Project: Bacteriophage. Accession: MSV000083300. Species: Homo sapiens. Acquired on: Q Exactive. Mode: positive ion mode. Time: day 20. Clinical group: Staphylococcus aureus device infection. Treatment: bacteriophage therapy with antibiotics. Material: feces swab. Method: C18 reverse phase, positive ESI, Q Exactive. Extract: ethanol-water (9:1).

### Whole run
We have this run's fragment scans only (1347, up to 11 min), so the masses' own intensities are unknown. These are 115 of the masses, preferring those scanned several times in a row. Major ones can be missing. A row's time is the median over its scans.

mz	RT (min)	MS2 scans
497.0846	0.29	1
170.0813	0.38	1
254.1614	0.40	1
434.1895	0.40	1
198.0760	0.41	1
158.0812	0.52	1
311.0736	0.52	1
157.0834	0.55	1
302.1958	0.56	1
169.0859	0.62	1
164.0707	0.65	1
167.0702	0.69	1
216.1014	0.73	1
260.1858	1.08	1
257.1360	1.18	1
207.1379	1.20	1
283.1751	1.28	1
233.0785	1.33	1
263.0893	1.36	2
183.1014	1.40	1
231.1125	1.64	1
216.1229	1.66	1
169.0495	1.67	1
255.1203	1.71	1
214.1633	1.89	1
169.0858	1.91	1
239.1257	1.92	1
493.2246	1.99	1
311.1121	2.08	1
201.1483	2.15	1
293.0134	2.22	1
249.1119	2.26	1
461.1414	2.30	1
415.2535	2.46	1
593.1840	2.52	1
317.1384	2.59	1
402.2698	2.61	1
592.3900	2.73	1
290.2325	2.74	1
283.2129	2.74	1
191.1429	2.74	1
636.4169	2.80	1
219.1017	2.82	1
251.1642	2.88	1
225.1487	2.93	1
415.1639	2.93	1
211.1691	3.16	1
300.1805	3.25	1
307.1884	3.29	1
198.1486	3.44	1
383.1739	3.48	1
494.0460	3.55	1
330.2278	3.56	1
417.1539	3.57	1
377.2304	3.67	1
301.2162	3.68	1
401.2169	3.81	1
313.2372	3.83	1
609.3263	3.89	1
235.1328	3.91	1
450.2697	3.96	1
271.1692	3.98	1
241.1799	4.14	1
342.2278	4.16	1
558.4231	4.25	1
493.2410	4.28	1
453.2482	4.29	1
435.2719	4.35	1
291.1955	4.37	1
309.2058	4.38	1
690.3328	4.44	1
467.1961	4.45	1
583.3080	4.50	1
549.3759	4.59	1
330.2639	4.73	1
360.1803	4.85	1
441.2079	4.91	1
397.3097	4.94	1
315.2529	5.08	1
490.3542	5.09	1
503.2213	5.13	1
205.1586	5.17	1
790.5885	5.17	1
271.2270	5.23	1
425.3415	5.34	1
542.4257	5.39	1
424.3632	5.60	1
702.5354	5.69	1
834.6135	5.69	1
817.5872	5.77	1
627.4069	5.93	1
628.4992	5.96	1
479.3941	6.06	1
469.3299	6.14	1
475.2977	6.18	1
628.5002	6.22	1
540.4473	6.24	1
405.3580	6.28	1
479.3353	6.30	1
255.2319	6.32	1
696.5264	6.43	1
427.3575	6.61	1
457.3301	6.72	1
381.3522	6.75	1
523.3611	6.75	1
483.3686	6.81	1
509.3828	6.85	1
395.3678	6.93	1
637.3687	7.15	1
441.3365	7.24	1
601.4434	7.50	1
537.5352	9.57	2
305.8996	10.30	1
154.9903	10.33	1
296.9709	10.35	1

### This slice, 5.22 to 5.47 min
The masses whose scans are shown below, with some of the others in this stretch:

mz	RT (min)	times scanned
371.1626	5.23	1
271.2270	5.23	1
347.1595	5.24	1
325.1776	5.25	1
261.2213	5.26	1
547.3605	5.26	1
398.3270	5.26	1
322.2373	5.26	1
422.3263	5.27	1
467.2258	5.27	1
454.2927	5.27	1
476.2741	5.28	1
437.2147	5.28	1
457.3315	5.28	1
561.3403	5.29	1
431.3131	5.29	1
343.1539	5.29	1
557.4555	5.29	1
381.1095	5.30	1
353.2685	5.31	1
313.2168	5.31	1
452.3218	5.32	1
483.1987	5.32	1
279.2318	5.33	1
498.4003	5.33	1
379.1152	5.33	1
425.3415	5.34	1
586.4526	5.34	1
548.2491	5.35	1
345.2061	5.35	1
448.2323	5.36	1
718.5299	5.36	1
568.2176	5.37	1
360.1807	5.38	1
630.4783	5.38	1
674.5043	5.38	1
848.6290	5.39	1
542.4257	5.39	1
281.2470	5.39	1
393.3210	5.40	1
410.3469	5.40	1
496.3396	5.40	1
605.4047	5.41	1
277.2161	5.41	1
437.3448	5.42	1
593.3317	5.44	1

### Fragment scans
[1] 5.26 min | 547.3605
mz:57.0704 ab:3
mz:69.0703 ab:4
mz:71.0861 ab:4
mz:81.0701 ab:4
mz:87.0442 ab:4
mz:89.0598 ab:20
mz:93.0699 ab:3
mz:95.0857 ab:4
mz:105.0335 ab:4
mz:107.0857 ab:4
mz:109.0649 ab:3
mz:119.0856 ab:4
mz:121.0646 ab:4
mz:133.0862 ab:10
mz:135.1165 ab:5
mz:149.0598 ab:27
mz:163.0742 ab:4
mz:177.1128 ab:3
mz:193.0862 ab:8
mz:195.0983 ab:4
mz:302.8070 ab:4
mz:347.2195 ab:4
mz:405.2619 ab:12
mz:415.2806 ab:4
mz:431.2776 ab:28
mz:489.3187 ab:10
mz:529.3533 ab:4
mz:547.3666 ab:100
By mass alone: 135.1165 C10H15+, 133.0862 C6H13O3+, 121.0646 C8H9O+, 119.0856 C9H11+, 109.0649 C7H9O+, 107.0857 C8H11+, 95.0857 C7H11+, 93.0699 C7H9+, 89.0598 C4H9O2+, 87.0442 C4H7O2+, 81.0701 C6H9+, 69.0703 C5H9+, 57.0704 C4H9+. Possible markers: 133.0862 (polyethylene glycol unit), 89.0598 (polyethylene glycol unit). Ranked ion formulas (unconfirmed): C30H52NaO7+ 0.39. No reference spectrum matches.

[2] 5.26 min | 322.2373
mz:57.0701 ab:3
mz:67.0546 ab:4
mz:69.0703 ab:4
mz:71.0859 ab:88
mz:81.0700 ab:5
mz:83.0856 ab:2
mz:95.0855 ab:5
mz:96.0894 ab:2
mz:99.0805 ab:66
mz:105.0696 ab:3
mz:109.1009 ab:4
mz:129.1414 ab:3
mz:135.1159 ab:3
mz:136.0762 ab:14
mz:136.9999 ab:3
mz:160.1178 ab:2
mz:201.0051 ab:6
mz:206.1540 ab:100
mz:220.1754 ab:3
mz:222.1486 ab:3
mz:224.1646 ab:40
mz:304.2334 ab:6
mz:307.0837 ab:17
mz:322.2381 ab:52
The ion is C19H32NO3+. Confidence 0.99.
Annotated peaks:
69.0703 C5H9+
71.0859 C5H11+
81.0700 C6H9+
95.0855 C7H11+
99.0805 C6H11O+
109.1009 C8H13+
136.0762 C8H10NO+
206.1540 C13H20NO+
224.1646 C13H22NO2+ (C6H10O lost)
322.2381 C19H32NO3+ precursor

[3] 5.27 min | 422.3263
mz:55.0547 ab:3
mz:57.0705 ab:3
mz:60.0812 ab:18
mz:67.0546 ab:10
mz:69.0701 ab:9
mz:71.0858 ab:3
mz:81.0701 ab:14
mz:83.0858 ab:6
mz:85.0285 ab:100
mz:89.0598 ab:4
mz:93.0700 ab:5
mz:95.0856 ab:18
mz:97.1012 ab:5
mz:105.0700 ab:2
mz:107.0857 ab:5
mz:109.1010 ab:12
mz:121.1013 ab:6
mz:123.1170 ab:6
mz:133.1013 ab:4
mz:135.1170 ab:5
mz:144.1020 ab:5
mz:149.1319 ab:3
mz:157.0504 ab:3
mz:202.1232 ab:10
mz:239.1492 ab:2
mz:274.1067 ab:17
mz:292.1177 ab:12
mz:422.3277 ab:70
The ion is C25H44NO4+. Confidence 1.00. Class: Fatty Acyls.
Annotated peaks:
60.0812 C3H10N+
67.0546 C5H7+
69.0701 C5H9+
81.0701 C6H9+
83.0858 C6H11+
85.0285 C4H5O2+
93.0700 C7H9+
95.0856 C7H11+
97.1012 C7H13+
107.0857 C8H11+
109.1010 C8H13+
121.1013 C9H13+
123.1170 C9H15+
135.1170 C10H15+
144.1020 C7H14NO2+
202.1232 C13H16NO+
422.3277 C25H44NO4+ precursor

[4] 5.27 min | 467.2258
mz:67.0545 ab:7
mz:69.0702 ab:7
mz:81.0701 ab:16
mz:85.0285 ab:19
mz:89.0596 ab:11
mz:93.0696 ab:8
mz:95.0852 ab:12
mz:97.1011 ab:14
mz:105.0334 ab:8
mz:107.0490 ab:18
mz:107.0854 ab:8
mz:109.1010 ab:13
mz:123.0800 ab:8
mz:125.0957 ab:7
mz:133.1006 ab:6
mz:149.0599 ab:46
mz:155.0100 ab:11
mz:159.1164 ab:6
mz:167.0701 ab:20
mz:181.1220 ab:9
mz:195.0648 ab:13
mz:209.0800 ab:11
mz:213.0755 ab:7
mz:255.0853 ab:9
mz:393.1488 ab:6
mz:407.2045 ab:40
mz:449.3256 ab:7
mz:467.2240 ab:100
Precursor loses C2H4O2 to 407.2045. By mass alone: 159.1164 C12H15+, 125.0957 C8H13O+, 123.0800 C8H11O+, 109.1010 C8H13+, 107.0854 C8H11+, 107.0490 C7H7O+, 97.1011 C7H13+, 95.0852 C7H11+, 93.0696 C7H9+, 89.0596 C4H9O2+, 85.0285 C4H5O2+, 81.0701 C6H9+, 69.0702 C5H9+, 67.0545 C5H7+. Possible markers: 89.0596 (polyethylene glycol unit). No formula scored well. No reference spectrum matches.

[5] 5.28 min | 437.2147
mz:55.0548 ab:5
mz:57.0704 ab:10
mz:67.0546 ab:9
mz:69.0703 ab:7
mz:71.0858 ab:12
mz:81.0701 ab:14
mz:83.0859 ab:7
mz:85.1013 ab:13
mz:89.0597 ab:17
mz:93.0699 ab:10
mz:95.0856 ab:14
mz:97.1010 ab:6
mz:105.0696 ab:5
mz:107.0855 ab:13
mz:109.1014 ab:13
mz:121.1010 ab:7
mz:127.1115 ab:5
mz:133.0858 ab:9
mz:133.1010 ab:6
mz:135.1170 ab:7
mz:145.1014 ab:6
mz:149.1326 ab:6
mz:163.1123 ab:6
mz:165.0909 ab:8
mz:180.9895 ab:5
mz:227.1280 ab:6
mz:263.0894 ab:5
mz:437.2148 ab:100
Best ion formula, uncertain: C21H34NaO8+. A better scan would help confirm this. Confidence 0.69.
Annotated peaks:
55.0548 C4H7+
57.0704 C4H9+
67.0546 C5H7+
69.0703 C5H9+
71.0858 C5H11+
81.0701 C6H9+
83.0859 C6H11+
85.1013 C6H13+
89.0597 C4H9O2+
93.0699 C7H9+
95.0856 C7H11+
97.1010 C7H13+
105.0696 C8H9+
107.0855 C8H11+
109.1014 C8H13+
121.1010 C9H13+
127.1115 C8H15O+
133.0858 C6H13O3+
133.1010 C10H13+
135.1170 C10H15+
145.1014 C11H13+
149.1326 C11H17+
163.1123 C11H15O+
165.0909 C10H13O2+
227.1280 C12H19O4+
263.0894 C12H16NaO5+
437.2148 C21H34NaO8+ precursor

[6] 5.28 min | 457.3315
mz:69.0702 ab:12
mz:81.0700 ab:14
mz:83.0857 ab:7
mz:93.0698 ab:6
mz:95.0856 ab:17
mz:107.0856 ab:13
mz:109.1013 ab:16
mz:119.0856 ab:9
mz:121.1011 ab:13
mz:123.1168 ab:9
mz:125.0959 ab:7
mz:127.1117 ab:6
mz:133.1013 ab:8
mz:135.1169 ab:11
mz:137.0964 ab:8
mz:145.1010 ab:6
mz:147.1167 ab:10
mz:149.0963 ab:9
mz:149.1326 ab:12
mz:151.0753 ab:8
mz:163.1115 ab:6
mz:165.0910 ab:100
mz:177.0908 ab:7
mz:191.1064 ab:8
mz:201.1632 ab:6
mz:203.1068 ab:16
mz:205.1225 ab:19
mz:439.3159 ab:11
The ion is C29H45O4+. Confidence 1.00. Class: Prenol lipids.
Annotated peaks:
69.0702 C5H9+
81.0700 C6H9+
83.0857 C6H11+
93.0698 C7H9+
95.0856 C7H11+
107.0856 C8H11+
109.1013 C8H13+
119.0856 C9H11+
121.1011 C9H13+
123.1168 C9H15+
125.0959 C8H13O+
127.1117 C8H15O+
133.1013 C10H13+
135.1169 C10H15+
137.0964 C9H13O+
145.1010 C11H13+
147.1167 C11H15+
149.0963 C10H13O+
149.1326 C11H17+
151.0753 C9H11O2+
163.1115 C11H15O+
165.0910 C10H13O2+
177.0908 C11H13O2+
191.1064 C12H15O2+
201.1632 C15H21+
203.1068 C13H15O2+
205.1225 C13H17O2+

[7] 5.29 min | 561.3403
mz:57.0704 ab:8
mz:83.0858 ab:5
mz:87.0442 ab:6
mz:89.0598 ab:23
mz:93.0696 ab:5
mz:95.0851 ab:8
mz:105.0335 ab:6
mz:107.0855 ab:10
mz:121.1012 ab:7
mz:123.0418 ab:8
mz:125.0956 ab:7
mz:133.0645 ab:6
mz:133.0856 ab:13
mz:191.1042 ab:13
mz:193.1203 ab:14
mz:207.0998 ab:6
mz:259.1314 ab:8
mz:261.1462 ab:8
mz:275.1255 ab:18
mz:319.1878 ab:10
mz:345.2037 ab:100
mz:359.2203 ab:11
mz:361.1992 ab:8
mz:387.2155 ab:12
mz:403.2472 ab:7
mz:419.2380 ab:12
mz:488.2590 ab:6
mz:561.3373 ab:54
Ion C30H50NaO8+, likely [M+Na]+ of C30H50O8; structure open. Confidence 0.92.
Annotated peaks:
57.0704 C4H9+
83.0858 C6H11+
87.0442 C4H7O2+
93.0696 C7H9+
95.0851 C7H11+
105.0335 C7H5O+
107.0855 C8H11+
121.1012 C9H13+
123.0418 C5H8NaO2+
125.0956 C8H13O+
133.0645 C9H9O+
191.1042 C10H16NaO2+
193.1203 C10H18NaO2+
207.0998 C10H16NaO3+
259.1314 C14H20NaO3+
261.1462 C14H22NaO3+
275.1255 C14H20NaO4+
319.1878 C17H28NaO4+
345.2037 C19H30NaO4+
359.2203 C20H32NaO4+
361.1992 C19H30NaO5+
387.2155 C21H32NaO5+
403.2472 C24H35O5+
561.3373 C30H50NaO8+ precursor

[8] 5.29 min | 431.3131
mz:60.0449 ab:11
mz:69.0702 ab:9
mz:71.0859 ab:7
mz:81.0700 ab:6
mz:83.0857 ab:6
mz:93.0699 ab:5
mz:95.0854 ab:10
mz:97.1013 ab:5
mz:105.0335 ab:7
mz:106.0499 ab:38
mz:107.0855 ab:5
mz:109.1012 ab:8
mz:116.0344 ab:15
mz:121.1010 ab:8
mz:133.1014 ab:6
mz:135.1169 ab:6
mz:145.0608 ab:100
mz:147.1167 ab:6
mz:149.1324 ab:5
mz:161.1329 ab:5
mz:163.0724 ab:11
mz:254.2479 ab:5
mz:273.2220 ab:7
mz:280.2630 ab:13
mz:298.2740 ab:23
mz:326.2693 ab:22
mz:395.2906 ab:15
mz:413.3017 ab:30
Ion C22H43N2O6+, likely [M+H]+ of C22H42N2O6; structure open. Confidence 0.96. Class: Carboxylic acids and derivatives.
Annotated peaks:
60.0449 C2H6NO+
69.0702 C5H9+
71.0859 C5H11+
81.0700 C6H9+
83.0857 C6H11+
93.0699 C7H9+
95.0854 C7H11+
97.1013 C7H13+
105.0335 C7H5O+
106.0499 C3H8NO3+
107.0855 C8H11+
109.1012 C8H13+
116.0344 C4H6NO3+
121.1010 C9H13+
133.1014 C10H13+
135.1169 C10H15+
145.0608 C5H9N2O3+
147.1167 C11H15+
149.1324 C11H17+
161.1329 C12H17+
254.2479 C16H32NO+
273.2220 C19H29O+
280.2630 C18H34NO+
298.2740 C18H36NO2+
326.2693 C19H36NO3+
395.2906 C22H39N2O4+ (2 H2O lost)
413.3017 C22H41N2O5+ (H2O lost)

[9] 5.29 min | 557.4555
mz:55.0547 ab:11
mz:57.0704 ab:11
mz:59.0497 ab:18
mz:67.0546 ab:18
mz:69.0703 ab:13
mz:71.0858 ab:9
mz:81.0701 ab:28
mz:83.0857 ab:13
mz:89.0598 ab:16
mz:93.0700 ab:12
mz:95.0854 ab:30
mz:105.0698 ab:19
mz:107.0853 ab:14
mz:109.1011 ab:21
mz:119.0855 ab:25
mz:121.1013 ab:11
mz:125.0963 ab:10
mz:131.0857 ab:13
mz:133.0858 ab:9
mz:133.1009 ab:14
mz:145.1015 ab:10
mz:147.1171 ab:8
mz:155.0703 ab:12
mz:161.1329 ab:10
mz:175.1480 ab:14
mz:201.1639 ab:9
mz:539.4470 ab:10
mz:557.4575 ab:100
The ion is C36H61O4+. Confidence 1.00. Class: Fatty Acyls.
Annotated peaks:
55.0547 C4H7+
57.0704 C4H9+
59.0497 C3H7O+
67.0546 C5H7+
69.0703 C5H9+
71.0858 C5H11+
81.0701 C6H9+
83.0857 C6H11+
93.0700 C7H9+
95.0854 C7H11+
105.0698 C8H9+
107.0853 C8H11+
109.1011 C8H13+
119.0855 C9H11+
121.1013 C9H13+
125.0963 C8H13O+
131.0857 C10H11+
133.1009 C10H13+
145.1015 C11H13+
147.1171 C11H15+
155.0703 C8H11O3+
161.1329 C12H17+
175.1480 C13H19+
201.1639 C15H21+
539.4470 C36H59O3+ (H2O lost)
557.4575 C36H61O4+ precursor

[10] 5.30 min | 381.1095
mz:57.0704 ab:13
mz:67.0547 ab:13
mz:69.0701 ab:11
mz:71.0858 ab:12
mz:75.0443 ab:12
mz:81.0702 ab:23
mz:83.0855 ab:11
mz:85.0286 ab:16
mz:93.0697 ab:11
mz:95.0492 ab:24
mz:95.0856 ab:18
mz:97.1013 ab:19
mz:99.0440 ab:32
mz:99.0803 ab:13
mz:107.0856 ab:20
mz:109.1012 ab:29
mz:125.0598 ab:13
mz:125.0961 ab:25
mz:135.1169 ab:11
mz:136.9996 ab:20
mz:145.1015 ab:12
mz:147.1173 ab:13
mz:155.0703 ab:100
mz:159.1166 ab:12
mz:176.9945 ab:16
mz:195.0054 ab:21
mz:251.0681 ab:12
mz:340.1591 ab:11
Tentatively Di(propylene glycol) dibenzoate, CC(COCC(C)OC(=O)c1ccccc1)OC(=O)c1ccccc1 or a related isomer (C20H22O5, [M+K]+). Another ion of the same compound would help confirm this. Confidence 0.53.
Annotated peaks:
57.0704 C4H9+
67.0547 C5H7+
69.0701 C5H9+
71.0858 C5H11+
75.0443 C3H7O2+
81.0702 C6H9+
83.0855 C6H11+
85.0286 C4H5O2+
93.0697 C7H9+
95.0492 C6H7O+
95.0856 C7H11+
97.1013 C7H13+
99.0440 C5H7O2+
99.0803 C6H11O+
107.0856 C8H11+
109.1012 C8H13+
125.0598 C7H9O2+
125.0961 C8H13O+
135.1169 C10H15+
136.9996 C5H6KO2+
145.1015 C11H13+
147.1173 C11H15+
155.0703 C8H11O3+
159.1166 C12H15+
176.9945 C7H6KO3+
195.0054 C7H8KO4+
251.0681 C11H16KO4+

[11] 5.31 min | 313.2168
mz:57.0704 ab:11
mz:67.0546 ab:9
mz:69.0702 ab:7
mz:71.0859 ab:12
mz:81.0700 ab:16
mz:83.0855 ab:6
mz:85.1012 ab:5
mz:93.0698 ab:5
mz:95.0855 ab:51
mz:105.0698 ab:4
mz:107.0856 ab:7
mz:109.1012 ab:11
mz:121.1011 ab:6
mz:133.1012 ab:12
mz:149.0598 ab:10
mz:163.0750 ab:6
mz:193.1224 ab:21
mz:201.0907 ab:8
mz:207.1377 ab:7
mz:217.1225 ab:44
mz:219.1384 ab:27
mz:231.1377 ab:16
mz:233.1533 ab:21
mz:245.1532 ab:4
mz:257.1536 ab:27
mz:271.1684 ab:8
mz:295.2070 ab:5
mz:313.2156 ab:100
The ion is C21H29O2+. Confidence 1.00.
Annotated peaks:
57.0704 C4H9+
67.0546 C5H7+
69.0702 C5H9+
71.0859 C5H11+
81.0700 C6H9+
83.0855 C6H11+
85.1012 C6H13+
93.0698 C7H9+
95.0855 C7H11+
105.0698 C8H9+
107.0856 C8H11+
109.1012 C8H13+
121.1011 C9H13+
133.1012 C10H13+
149.0598 C9H9O2+
163.0750 C10H11O2+
193.1224 C12H17O2+
201.0907 C13H13O2+
207.1377 C13H19O2+
217.1225 C14H17O2+ (C7H12 lost)
219.1384 C14H19O2+ (C7H10 lost)
231.1377 C15H19O2+ (C6H10 lost)
233.1533 C15H21O2+ (C6H8 lost)
245.1532 C16H21O2+ (C5H8 lost)
257.1536 C17H21O2+ (C4H8 lost)
271.1684 C18H23O2+ (C3H6 lost)
313.2156 C21H29O2+ precursor

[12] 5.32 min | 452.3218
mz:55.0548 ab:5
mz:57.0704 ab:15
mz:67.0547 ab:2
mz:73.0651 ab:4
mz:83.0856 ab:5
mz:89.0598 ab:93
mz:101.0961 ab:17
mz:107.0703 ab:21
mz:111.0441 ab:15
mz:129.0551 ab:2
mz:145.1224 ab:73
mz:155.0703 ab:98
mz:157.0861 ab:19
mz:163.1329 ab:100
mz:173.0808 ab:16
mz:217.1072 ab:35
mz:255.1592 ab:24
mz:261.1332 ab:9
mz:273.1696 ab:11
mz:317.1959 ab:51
[M+NH4]+ of C22H42O8, probably Bis[2-(2-butoxyethoxy)ethyl] hexandioate, CCCCOCCOCCOC(=O)CCCCC(=O)OCCOCCOCCCC. Confidence 0.71.
Ranked candidates for C22H42O8 [M+NH4]+:
0.71 Bis[2-(2-butoxyethoxy)ethyl] hexandioate, CCCCOCCOCCOC(=O)CCCCC(=O)OCCOCCOCCCC
0.03 bis[2-(2-butoxyethoxy)ethyl] 2-propylpropanedioate, CCCCOCCOCCOC(=O)C(CCC)C(=O)OCCOCCOCCCC
0.26 other
Annotated peaks:
55.0548 C4H7+
57.0704 C4H9+ (*CCCC)
83.0856 C6H11+
89.0598 C4H9O2+
101.0961 C6H13O+ (*CCOCCCC)
107.0703 C4H11O3+
111.0441 C6H7O2+
145.1224 C8H17O2+ (*CCOCCOCCCC)
155.0703 C8H11O3+
157.0861 C8H13O3+
163.1329 C8H19O3+ (*OCCOCCOCCCC)
173.0808 C8H13O4+
217.1072 C10H17O5+

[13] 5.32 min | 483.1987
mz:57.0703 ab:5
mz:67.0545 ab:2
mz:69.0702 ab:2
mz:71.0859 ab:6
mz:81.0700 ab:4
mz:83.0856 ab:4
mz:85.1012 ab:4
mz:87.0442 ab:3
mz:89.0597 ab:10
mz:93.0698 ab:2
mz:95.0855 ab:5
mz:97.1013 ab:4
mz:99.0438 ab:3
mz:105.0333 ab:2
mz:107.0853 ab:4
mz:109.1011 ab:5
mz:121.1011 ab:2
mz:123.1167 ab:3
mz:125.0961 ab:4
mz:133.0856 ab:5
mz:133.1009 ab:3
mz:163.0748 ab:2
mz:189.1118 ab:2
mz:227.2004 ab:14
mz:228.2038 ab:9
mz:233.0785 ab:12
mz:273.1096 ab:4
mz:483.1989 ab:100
Ion C25H32NaO8+, likely [M+Na]+ of C25H32O8; structure open. Confidence 0.82.
Annotated peaks:
57.0703 C4H9+
67.0545 C5H7+
69.0702 C5H9+
71.0859 C5H11+
81.0700 C6H9+
83.0856 C6H11+
85.1012 C6H13+
87.0442 C4H7O2+
89.0597 C4H9O2+
93.0698 C7H9+
95.0855 C7H11+
97.1013 C7H13+
99.0438 C5H7O2+
105.0333 C7H5O+
107.0853 C8H11+
109.1011 C8H13+
121.1011 C9H13+
123.1167 C9H15+
125.0961 C8H13O+
133.0856 C6H13O3+
133.1009 C10H13+
163.0748 C10H11O2+
189.1118 C9H17O4+
227.2004 C14H27O2+
233.0785 C11H14NaO4+
273.1096 C14H18NaO4+
483.1989 C25H32NaO8+ precursor

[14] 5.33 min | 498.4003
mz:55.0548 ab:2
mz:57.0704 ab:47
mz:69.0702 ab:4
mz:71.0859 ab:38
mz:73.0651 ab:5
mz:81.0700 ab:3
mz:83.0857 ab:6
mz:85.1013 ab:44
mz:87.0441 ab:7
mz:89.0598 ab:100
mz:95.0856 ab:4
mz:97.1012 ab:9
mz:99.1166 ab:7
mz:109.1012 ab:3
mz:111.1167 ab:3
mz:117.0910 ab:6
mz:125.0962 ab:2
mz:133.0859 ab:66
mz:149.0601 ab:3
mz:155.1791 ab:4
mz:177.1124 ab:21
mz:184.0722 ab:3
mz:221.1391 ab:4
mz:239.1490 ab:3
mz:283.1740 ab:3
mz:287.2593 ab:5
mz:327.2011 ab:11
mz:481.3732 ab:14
Tentatively CCCCCCCCCCCOCCOCCOCCOCCOCCOCCOCCO or a related isomer (C25H52O8, [M+NH4]+). Confidence 0.52. Class: Organooxygen compounds.
Annotated peaks:
57.0704 C4H9+
71.0859 C5H11+
73.0651 C4H9O+
83.0857 C6H11+
85.1013 C6H13+
87.0441 C4H7O2+
89.0598 C4H9O2+
97.1012 C7H13+
99.1166 C7H15+
117.0910 C6H13O2+
133.0859 C6H13O3+
155.1791 C11H23+
177.1124 C8H17O4+
221.1391 C10H21O5+
327.2011 C14H31O8+
481.3732 C25H53O8+ (NH3 lost)

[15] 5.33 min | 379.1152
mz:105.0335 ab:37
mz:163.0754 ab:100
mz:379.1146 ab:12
Ion C20H20NaO6+, likely [M+Na]+ of C20H20O6; structure open. Confidence 0.81. Class: Benzene and substituted derivatives.
Ranked candidates for C20H20O6 [M+Na]+:
0.06 CC(COC(=O)C(C)OC(=O)c1ccccc1)OC(=O)c1ccccc1 (in silico)
0.04 CC(COC(=O)c1ccccc1)OC(=O)C(C)OC(=O)c1ccccc1 (in silico)
0.90 other
Annotated peaks:
105.0335 C7H5O+
163.0754 C10H11O2+
379.1146 C20H20NaO6+ precursor

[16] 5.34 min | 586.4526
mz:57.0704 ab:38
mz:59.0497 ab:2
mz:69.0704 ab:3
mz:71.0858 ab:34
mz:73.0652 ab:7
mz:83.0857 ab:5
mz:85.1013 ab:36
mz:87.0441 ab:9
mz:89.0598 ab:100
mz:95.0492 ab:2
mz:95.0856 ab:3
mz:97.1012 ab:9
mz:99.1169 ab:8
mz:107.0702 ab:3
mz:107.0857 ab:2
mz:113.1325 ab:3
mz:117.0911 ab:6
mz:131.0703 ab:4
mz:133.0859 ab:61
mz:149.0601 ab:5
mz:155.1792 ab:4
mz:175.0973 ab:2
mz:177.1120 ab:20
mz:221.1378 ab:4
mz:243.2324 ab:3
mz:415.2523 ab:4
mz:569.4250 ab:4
Tentatively CCCCCCCCCCCOCCOCCOCCOCCOCCOCCOCCOCCOCCO or a related isomer (C29H60O10, [M+NH4]+). Confidence 0.61. Class: Organooxygen compounds.
Annotated peaks:
57.0704 C4H9+
71.0858 C5H11+
73.0652 C4H9O+
83.0857 C6H11+
85.1013 C6H13+
87.0441 C4H7O2+
89.0598 C4H9O2+
97.1012 C7H13+
99.1169 C7H15+
117.0911 C6H13O2+
133.0859 C6H13O3+
149.0601 C9H9O2+
155.1792 C11H23+
177.1120 C8H17O4+

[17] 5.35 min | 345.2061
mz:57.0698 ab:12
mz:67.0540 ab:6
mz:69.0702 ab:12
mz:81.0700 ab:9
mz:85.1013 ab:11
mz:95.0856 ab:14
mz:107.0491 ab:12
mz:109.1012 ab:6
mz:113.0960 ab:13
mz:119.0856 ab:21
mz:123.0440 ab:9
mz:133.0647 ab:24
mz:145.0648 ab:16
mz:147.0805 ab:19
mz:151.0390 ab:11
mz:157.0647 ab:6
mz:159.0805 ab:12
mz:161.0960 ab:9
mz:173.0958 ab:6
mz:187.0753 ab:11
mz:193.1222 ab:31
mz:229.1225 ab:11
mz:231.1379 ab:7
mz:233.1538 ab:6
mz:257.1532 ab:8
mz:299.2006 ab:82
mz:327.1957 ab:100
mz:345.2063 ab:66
Tentative: 11-Nor-9-carboxy-.DELTA.9-THC (C21H28O4, [M+H]+), CCCCCc1cc(O)c2c(c1)OC(C)(C)C1CCC(C(=O)O)=CC21, or a close isomer.
Annotated peaks:
69.0702 C5H9+
95.0856 C7H11+
119.0856 C9H11+
123.0440 C7H7O2+
147.0805 C10H11O+
161.0960 C11H13O+
187.0753 C12H11O2+
193.1222 C12H17O2+
229.1225 C15H17O2+
231.1379 C15H19O2+
257.1532 C17H21O2+ (C4H8O2 lost)
299.2006 C20H27O2+ (CH2O2 lost)
327.1957 C21H27O3+ (H2O lost)
345.2063 C21H29O4+ precursor

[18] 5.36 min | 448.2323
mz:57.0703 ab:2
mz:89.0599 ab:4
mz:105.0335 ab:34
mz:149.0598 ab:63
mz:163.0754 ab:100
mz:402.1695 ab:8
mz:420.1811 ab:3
Ion C24H34NO7+, likely [M+NH4]+ of C24H30O7; structure open. Confidence 0.80. Class: Benzene and substituted derivatives.
Annotated peaks:
105.0335 C7H5O+
149.0598 C9H9O2+
163.0754 C10H11O2+

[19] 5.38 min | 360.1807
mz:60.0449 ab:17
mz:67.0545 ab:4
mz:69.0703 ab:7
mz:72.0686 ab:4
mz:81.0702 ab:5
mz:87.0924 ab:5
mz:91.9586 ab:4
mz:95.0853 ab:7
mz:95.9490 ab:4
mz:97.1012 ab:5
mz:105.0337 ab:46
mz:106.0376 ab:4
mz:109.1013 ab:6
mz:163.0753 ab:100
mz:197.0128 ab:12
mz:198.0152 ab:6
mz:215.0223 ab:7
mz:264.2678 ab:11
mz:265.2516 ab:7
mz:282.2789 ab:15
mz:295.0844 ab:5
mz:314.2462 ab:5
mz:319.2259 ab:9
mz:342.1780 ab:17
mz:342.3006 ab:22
Comes out with scan 10, and the two masses fit one molecule, C20H22O5, as [M+K]+ there and [M+NH4]+ here. The ion is then C20H26NO5+.
Ranked candidates for C20H22O5 [M+NH4]+:
0.14 Di(propylene glycol) dibenzoate, CC(COCC(C)OC(=O)c1ccccc1)OC(=O)c1ccccc1
0.04 2-(2-benzoyloxypropoxy)propyl benzoate, CC(COC(=O)c1ccccc1)OCC(C)OC(=O)c1ccccc1
0.82 other
Annotated peaks:
60.0449 C2H6NO+
67.0545 C5H7+
69.0703 C5H9+
81.0702 C6H9+
95.0853 C7H11+
97.1012 C7H13+
105.0337 C7H5O+
109.1013 C8H13+
163.0753 C10H11O2+

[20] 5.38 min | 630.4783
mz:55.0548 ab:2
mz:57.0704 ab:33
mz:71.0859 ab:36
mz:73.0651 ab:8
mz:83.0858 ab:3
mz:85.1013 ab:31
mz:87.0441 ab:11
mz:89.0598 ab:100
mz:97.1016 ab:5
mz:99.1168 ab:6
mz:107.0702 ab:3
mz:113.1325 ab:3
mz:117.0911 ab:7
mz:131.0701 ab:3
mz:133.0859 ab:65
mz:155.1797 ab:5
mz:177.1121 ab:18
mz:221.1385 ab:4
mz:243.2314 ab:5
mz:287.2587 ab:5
Tentatively CCCCCCCCCCCOCCOCCOCCOCCOCCOCCOCCOCCOCCOCCO or a related isomer (C31H64O11, [M+NH4]+). Confidence 0.61. Class: Organooxygen compounds.
Annotated peaks:
57.0704 C4H9+
71.0859 C5H11+
73.0651 C4H9O+
85.1013 C6H13+
87.0441 C4H7O2+
89.0598 C4H9O2+
97.1016 C7H13+
99.1168 C7H15+
117.0911 C6H13O2+
133.0859 C6H13O3+
155.1797 C11H23+
177.1121 C8H17O4+
221.1385 C10H21O5+
243.2314 C15H31O2+
287.2587 C17H35O3+

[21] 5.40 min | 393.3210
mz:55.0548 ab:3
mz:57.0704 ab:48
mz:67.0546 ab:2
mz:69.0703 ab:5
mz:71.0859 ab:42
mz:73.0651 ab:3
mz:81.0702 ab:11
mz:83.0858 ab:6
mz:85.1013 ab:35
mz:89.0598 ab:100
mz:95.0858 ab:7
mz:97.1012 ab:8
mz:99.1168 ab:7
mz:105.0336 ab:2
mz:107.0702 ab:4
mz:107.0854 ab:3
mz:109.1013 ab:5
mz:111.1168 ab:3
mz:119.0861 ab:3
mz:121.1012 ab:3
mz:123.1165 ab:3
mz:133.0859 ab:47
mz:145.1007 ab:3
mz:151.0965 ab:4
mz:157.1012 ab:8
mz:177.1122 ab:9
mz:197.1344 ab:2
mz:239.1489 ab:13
The ion is C21H45O6+. Confidence 1.00. Class: Organooxygen compounds.
Annotated peaks:
57.0704 C4H9+
69.0703 C5H9+
71.0859 C5H11+
81.0702 C6H9+
83.0858 C6H11+
85.1013 C6H13+
95.0858 C7H11+
97.1012 C7H13+
99.1168 C7H15+
109.1013 C8H13+
151.0965 C6H15O4+
157.1012 C12H13+
239.1489 C10H23O6+

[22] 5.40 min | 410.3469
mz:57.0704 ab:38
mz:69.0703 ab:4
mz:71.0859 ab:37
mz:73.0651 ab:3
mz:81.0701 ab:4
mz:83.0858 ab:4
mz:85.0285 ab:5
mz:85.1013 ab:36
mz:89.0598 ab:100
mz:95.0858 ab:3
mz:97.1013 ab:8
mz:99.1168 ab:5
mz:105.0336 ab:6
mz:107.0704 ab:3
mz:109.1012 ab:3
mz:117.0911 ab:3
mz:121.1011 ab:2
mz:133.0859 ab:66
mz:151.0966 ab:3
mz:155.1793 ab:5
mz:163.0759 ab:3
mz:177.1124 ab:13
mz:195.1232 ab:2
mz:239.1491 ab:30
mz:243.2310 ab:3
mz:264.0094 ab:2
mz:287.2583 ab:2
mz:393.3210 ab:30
Tentatively 2-[2-[2-[2-(2-undecoxyethoxy)ethoxy]ethoxy]ethoxy]ethanol, CCCCCCCCCCCOCCOCCOCCOCCOCCO or a related isomer (C21H44O6, [M+NH4]+). Confidence 0.57. Class: Organooxygen compounds.
Annotated peaks:
57.0704 C4H9+
71.0859 C5H11+
83.0858 C6H11+
85.0285 C4H5O2+
85.1013 C6H13+
97.1013 C7H13+
99.1168 C7H15+
105.0336 C7H5O+
155.1793 C11H23+
239.1491 C10H23O6+
393.3210 C21H45O6+ (NH3 lost)

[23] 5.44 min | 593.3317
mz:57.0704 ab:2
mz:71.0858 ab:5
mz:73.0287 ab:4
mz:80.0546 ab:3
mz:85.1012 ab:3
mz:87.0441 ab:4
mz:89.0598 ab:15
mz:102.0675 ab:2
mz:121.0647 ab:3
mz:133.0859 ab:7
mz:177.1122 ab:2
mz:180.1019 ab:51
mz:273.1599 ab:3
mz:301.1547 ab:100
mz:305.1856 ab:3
The ion is C33H45N4O6+. Confidence 1.00. Class: Tetrapyrroles and derivatives.
Annotated peaks:
71.0858 C5H11+
180.1019 C10H14NO2+
301.1547 C17H21N2O3+

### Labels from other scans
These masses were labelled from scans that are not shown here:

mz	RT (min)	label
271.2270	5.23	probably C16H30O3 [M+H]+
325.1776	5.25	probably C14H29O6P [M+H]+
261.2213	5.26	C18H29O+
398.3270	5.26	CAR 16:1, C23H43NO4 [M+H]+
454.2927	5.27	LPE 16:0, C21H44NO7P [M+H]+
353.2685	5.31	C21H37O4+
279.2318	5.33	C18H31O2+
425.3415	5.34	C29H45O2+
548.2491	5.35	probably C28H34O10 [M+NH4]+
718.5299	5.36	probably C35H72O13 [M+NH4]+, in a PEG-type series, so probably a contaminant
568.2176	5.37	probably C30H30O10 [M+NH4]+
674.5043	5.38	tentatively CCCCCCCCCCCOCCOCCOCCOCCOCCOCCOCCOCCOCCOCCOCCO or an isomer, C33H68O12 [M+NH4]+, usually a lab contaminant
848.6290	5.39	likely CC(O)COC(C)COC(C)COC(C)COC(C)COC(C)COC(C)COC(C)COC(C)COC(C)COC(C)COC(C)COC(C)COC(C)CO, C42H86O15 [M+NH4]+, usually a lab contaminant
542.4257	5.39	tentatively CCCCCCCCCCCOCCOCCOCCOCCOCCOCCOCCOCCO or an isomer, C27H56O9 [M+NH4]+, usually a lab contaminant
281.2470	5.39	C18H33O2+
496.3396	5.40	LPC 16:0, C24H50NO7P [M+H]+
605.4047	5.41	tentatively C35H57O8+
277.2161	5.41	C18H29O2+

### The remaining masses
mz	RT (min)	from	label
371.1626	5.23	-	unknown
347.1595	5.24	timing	probably [M+Na]+ of the molecule that gives 325.1776 (C14H29O6P)
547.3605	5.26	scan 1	unknown
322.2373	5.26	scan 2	C19H32NO3+
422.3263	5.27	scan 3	C25H44NO4+
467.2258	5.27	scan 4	unknown
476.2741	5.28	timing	probably [M+Na]+ of the molecule that gives 454.2927 (LPE 16:0)
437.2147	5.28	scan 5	tentatively C21H34NaO8+
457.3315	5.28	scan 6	C29H45O4+
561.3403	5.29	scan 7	probably C30H50O8 [M+Na]+
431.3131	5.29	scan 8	probably C22H42N2O6 [M+H]+
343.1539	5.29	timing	probably [M+H]+ of the molecule that gives 381.1095 (tentatively Di(propylene glycol) dibenzoate or an isomer), usually a lab contaminant
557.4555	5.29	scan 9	C36H61O4+
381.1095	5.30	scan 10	tentatively Di(propylene glycol) dibenzoate or an isomer, C20H22O5 [M+K]+, usually a lab contaminant
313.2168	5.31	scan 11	C21H29O2+
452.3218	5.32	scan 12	likely Bis[2-(2-butoxyethoxy)ethyl] hexandioate, C22H42O8 [M+NH4]+, usually a lab contaminant
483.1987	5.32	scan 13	probably C25H32O8 [M+Na]+
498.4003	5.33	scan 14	tentatively CCCCCCCCCCCOCCOCCOCCOCCOCCOCCOCCO or an isomer, C25H52O8 [M+NH4]+, usually a lab contaminant
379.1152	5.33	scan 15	probably C20H20O6 [M+Na]+
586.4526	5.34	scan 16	tentatively CCCCCCCCCCCOCCOCCOCCOCCOCCOCCOCCOCCOCCO or an isomer, C29H60O10 [M+NH4]+, usually a lab contaminant
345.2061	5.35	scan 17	tentatively 11-Nor-9-carboxy-.DELTA.9-THC or an isomer, C21H28O4 [M+H]+
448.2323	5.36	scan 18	probably C24H30O7 [M+NH4]+
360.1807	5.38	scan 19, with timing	probably [M+NH4]+ of the molecule that gives 381.1095 (tentatively Di(propylene glycol) dibenzoate or an isomer), usually a lab contaminant
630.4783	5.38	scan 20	tentatively CCCCCCCCCCCOCCOCCOCCOCCOCCOCCOCCOCCOCCOCCO or an isomer, C31H64O11 [M+NH4]+, usually a lab contaminant
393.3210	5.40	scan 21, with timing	probably [M+H]+ of the molecule that gives 410.3469 (C21H44O6), usually a lab contaminant
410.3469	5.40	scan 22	tentatively 2-[2-[2-[2-(2-undecoxyethoxy)ethoxy]ethoxy]ethoxy]ethanol or an isomer, C21H44O6 [M+NH4]+, usually a lab contaminant
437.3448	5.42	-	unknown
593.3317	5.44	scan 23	C33H45N4O6+

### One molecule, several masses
- At 5.25 min, 2 masses probably come from one molecule, C14H29O6P: 325.1776 [M+H]+ and 347.1595 [M+Na]+.
- At 5.27 min, 2 masses probably come from one molecule, LPE 16:0 (C21H44NO7P): 454.2927 [M+H]+ and 476.2741 [M+Na]+.
- At 5.30 min, 3 masses probably come from one molecule, tentatively Di(propylene glycol) dibenzoate or an isomer (C20H22O5), usually a lab contaminant: 381.1095 [M+K]+, 343.1539 [M+H]+ and 360.1807 [M+NH4]+.
- At 5.40 min, 2 masses probably come from one molecule, tentatively 2-[2-[2-[2-(2-undecoxyethoxy)ethoxy]ethoxy]ethoxy]ethanol or an isomer (C21H44O6), usually a lab contaminant: 410.3469 [M+NH4]+ and 393.3210 [M+H]+.